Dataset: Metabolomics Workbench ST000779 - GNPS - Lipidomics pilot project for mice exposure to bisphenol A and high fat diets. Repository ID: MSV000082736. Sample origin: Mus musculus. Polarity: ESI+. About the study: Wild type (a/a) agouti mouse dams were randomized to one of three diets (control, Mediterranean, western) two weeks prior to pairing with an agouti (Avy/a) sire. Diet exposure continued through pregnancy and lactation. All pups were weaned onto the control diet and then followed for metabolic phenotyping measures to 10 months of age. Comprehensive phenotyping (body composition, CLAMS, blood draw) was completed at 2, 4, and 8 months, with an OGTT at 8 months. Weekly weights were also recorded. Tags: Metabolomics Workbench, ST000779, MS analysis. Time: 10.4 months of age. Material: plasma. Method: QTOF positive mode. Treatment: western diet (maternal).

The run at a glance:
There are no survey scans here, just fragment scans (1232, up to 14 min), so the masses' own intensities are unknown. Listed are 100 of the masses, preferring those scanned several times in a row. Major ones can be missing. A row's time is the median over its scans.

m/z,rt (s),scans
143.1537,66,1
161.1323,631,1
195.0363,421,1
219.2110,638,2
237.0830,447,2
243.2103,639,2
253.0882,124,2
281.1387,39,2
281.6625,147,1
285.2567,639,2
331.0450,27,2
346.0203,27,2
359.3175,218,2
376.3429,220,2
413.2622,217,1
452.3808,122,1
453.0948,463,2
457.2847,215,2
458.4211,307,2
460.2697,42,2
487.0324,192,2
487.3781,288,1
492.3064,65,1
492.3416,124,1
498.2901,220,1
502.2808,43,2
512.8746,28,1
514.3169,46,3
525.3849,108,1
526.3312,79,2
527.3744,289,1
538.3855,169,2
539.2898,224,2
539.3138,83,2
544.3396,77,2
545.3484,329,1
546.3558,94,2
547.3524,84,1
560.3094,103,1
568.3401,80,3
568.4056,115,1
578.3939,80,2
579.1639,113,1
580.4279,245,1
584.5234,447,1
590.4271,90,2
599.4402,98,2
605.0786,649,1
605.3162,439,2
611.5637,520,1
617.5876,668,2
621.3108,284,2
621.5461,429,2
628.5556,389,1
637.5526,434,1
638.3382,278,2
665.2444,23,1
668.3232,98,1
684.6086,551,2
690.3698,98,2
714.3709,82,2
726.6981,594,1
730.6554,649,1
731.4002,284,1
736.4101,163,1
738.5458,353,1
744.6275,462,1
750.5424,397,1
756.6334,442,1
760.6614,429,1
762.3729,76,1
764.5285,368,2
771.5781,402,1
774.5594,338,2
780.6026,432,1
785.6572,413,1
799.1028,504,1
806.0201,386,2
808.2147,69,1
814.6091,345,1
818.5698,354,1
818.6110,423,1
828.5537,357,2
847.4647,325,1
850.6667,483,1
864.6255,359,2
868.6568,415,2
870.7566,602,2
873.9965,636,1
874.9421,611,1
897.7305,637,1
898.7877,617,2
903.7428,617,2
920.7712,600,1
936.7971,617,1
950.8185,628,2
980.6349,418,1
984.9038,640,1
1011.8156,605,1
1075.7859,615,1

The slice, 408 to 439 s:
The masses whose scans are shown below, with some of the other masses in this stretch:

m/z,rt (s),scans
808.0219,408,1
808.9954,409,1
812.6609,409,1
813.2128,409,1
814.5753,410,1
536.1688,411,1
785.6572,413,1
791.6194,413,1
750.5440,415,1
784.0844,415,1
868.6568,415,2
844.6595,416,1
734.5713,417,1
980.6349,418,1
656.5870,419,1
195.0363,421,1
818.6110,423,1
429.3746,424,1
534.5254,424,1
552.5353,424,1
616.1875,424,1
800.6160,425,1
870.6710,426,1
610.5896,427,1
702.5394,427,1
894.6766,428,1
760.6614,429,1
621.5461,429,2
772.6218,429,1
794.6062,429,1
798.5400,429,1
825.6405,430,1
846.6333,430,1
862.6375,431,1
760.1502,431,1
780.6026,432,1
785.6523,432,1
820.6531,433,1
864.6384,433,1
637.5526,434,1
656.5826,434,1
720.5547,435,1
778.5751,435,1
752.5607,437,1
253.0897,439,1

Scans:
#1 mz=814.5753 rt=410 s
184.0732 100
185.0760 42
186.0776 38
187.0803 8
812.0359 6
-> Tentative composition C48H81NO7P+. Confidence 0.59. Likely class: Glycerophospholipids.
Fragment ions: m/z 186.0776 C8H12NO4+; m/z 184.0732 C5H15NO4P+

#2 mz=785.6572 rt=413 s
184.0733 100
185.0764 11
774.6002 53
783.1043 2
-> Lipid SM 40:2;O2 (C45H89N2O6P, [M+H]+); chains and positions are not fixed. Confidence 0.92.
Fragment ions: m/z 184.0733 C5H15NO4P+

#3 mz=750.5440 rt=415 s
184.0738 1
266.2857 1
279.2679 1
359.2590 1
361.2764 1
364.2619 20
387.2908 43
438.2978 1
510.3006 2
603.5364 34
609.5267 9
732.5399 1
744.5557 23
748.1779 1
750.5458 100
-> C43H77NO7P+; most likely C43H76NO7P as [M+H]+. No structure assigned. Confidence 0.82. Likely class: Glycerophospholipids.
Fragment ions: m/z 750.5458 C43H77NO7P+ (precursor); m/z 609.5267 C41H69O3+; m/z 603.5364 C39H71O4+; m/z 510.3006 C27H45NO6P+; m/z 387.2908 C25H39O3+; m/z 364.2619 C18H39NO4P+

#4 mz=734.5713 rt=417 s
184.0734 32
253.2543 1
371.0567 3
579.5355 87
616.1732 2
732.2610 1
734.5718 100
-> C40H81NO8P+; most likely C40H80NO8P as [M+H]+. No structure assigned. Confidence 0.98. Likely class: Glycerophospholipids.
Fragment ions: m/z 734.5718 C40H81NO8P+ (precursor); m/z 579.5355 C37H71O4+; m/z 184.0734 C5H15NO4P+
Structure candidates for C40H80NO8P [M+H]+, most likely first: CCCCCCCCCCCCCCCCC(=O)OCC(COP(=O)(O)OCCNC)OC(=O)CCCCCCCCCCCCCCCC (0.48); PE-NMe(16:0/18:0), CCCCCCCCCCCCCCCCCC(=O)OC(COC(=O)CCCCCCCCCCCCCCC)COP(=O)(O)OCCNC (0.03); not listed (0.49)

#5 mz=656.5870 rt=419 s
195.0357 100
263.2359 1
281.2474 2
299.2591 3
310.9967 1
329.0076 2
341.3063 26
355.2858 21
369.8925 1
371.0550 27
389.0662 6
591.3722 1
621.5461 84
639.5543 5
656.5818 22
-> Tentative composition C39H78NO6+. This scan alone may not settle the call. Confidence 0.79.
Fragment ions: m/z 656.5818 C39H78NO6+ (precursor); m/z 639.5543 C39H75O6+; m/z 621.5461 C39H73O5+; m/z 355.2858 C21H39O4+; m/z 341.3063 C21H41O3+

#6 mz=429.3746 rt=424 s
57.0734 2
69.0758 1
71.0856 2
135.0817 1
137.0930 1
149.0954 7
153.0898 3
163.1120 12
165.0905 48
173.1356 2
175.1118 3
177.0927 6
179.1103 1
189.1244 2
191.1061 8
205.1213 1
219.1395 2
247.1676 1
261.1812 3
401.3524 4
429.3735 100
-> The ion is C29H49O2+. Confidence 0.98. Likely class: Prenol lipids.
Fragment ions: m/z 429.3735 C29H49O2+ (precursor); m/z 219.1395 C14H19O2+; m/z 191.1061 C12H15O2+; m/z 177.0927 C11H13O2+; m/z 175.1118 C12H15O+; m/z 165.0905 C10H13O2+; m/z 163.1120 C11H15O+; m/z 71.0856 C5H11+
Structure candidates for C29H48O2 [M+H]+, most likely first: Cc1c(C)c2c(c(C)c1O)CCC(C)(C=CCC(C)CCCC(C)CCCC(C)C)O2 (0.26); not listed (0.74)

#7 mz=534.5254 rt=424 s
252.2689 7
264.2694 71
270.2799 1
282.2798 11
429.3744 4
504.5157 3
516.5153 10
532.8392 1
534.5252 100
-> The ion is C35H68NO2+. Confidence 1.00. Likely class: Sphingolipids.
Fragment ions: m/z 534.5252 C35H68NO2+ (precursor); m/z 516.5153 C35H66NO+; m/z 504.5157 C34H66NO+; m/z 282.2798 C18H36NO+; m/z 264.2694 C18H34N+; m/z 252.2689 C17H34N+

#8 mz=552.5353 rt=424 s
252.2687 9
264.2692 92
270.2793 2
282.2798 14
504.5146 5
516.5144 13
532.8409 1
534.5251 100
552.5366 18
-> ceramide; Cer 18:1;O2/17:0; C35H69NO3; [M+H]+.
Fragment ions: m/z 552.5366 C35H70NO3+ (precursor); m/z 534.5251 C35H68NO2+; m/z 516.5144 C35H66NO+; m/z 504.5146 C34H66NO+; m/z 282.2798 C18H36NO+; m/z 264.2692 C18H34N+; m/z 252.2687 C17H34N+

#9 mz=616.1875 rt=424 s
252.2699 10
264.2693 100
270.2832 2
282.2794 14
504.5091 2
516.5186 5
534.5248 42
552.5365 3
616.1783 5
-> Tentative composition C26H34NO16+.

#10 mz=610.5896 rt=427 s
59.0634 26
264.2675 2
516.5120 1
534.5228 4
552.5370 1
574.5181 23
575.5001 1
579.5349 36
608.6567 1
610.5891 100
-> Likely inorganic or metal-containing ion. This scan alone may not settle the call. Confidence 0.78.

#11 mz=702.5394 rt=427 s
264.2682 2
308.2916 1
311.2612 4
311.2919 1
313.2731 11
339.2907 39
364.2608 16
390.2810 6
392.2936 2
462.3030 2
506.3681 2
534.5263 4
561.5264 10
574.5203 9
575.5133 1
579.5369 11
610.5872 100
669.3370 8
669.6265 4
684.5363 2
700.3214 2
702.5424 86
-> The ion is C39H77NO7P+.

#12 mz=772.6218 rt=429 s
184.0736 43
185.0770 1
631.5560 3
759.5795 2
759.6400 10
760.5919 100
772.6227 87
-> Tentative composition C44H87NO7P+.

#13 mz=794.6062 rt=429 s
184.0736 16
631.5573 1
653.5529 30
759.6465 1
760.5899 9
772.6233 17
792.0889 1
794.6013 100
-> Probably PC O-36:2, C44H86NO7P, as [M+Na]+. This ion alone may not settle the call. Confidence 0.80.

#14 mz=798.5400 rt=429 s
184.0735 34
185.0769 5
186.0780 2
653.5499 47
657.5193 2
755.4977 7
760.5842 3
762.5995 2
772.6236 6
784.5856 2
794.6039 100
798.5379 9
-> The ion is C45H78NNaO7P+. This ion alone may not settle the call.

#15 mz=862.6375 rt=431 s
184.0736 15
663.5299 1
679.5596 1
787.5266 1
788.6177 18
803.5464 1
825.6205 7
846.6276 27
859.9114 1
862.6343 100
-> Level 3: PC 42:6 | C50H88NO8P | [M+H]+.
Fragment ions: m/z 862.6343 C50H89NO8P+ (precursor); m/z 663.5299 C37H76O7P+; m/z 184.0736 C5H15NO4P+

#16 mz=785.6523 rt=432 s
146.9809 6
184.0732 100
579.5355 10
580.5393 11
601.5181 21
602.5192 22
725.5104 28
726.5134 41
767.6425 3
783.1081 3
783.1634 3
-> Lipid SM 40:2;O2 (C45H89N2O6P, [M+H]+); chains and positions are not fixed. Confidence 0.97.
Fragment ions: m/z 184.0732 C5H15NO4P+

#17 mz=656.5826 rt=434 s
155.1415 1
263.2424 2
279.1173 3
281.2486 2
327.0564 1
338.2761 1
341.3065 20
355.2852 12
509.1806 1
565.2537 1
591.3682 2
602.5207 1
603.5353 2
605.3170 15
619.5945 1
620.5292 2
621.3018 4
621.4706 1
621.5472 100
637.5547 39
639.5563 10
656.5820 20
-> Tentative composition C39H78NO6+.
Fragment ions: m/z 656.5820 C39H78NO6+ (precursor); m/z 621.5472 C39H73O5+; m/z 355.2852 C21H39O4+; m/z 341.3065 C21H41O3+

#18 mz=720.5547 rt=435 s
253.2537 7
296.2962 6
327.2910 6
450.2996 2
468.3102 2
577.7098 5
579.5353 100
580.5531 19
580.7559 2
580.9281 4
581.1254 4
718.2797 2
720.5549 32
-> Lipid: PE 34:0 (C39H78NO8P, [M+H]+).
Fragment ions: m/z 720.5549 C39H79NO8P+ (precursor); m/z 579.5353 C37H71O4+; m/z 327.2910 C20H39O3+; m/z 296.2962 C19H38NO+; m/z 253.2537 C17H33O+

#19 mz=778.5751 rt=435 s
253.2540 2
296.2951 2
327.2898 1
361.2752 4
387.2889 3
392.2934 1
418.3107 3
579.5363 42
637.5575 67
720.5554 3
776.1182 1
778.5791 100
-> The ion is C45H81NO7P+. Confidence 0.97. Likely class: Glycerophospholipids.
Fragment ions: m/z 778.5791 C45H81NO7P+ (precursor); m/z 637.5575 C43H73O3+; m/z 579.5363 C37H71O4+; m/z 387.2889 C25H39O3+; m/z 361.2752 C23H37O3+

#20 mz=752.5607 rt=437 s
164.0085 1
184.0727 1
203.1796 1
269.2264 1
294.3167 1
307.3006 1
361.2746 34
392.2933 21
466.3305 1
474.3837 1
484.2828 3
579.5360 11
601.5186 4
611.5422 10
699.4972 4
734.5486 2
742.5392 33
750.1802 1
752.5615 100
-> A weak lead: PE O-38:5, C43H78NO7P, [M+H]+. Confidence 0.56.
Fragment ions: m/z 752.5615 C43H79NO7P+ (precursor); m/z 734.5486 C43H77NO6P+; m/z 611.5422 C41H71O3+; m/z 601.5186 C39H69O4+; m/z 579.5360 C37H71O4+; m/z 484.2828 C25H43NO6P+; m/z 361.2746 C23H37O3+; m/z 203.1796 C15H23+

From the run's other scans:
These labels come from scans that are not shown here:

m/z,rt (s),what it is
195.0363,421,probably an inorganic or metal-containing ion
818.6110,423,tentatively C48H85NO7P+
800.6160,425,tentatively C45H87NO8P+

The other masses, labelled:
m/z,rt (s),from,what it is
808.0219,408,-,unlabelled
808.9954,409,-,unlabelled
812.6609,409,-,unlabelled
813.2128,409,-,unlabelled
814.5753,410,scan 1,tentatively C48H81NO7P+
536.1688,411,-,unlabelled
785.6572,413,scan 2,"SM 40:2;O2, C45H89N2O6P [M+H]+"
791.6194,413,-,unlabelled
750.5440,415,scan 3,probably C43H76NO7P [M+H]+
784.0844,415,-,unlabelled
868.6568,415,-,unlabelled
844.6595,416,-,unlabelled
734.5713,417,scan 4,probably C40H80NO8P [M+H]+
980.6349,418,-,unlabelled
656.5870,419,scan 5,tentatively C39H78NO6+
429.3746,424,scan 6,C29H49O2+
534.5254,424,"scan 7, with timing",probably [M+H-H2O]+ of the molecule that gives 552.5353 (Cer 18:1;O2/17:0)
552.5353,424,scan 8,"Cer 18:1;O2/17:0, C35H69NO3 [M+H]+"
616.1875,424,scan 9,tentatively C26H34NO16+
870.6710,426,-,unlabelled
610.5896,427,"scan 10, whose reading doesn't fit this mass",unlabelled
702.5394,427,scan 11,probably C39H77NO7P+
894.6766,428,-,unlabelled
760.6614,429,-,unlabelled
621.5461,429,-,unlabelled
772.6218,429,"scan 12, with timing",probably [M+H]+ of the molecule that gives 794.6062 (likely PC O-36:2)
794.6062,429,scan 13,"likely PC O-36:2, C44H86NO7P [M+Na]+"
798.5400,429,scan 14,probably C45H78NNaO7P+
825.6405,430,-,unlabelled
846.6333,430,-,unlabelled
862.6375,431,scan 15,"PC 42:6, C50H88NO8P [M+H]+"
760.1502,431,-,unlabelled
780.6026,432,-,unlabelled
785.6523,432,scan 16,"SM 40:2;O2, C45H89N2O6P [M+H]+"
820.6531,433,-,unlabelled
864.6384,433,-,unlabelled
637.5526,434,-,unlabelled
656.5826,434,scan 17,tentatively C39H78NO6+
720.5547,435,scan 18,"PE 34:0, C39H78NO8P [M+H]+"
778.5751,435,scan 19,C45H81NO7P+
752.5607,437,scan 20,"tentatively PE O-38:5, C43H78NO7P [M+H]+"
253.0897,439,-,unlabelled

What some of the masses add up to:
- At 424 s, 2 masses probably come from one molecule, Cer 18:1;O2/17:0 (C35H69NO3): 552.5353 [M+H]+ and 534.5254 [M+H-H2O]+.
- At 429 s, 2 masses probably come from one molecule, likely PC O-36:2 (C44H86NO7P): 794.6062 [M+Na]+ and 772.6218 [M+H]+.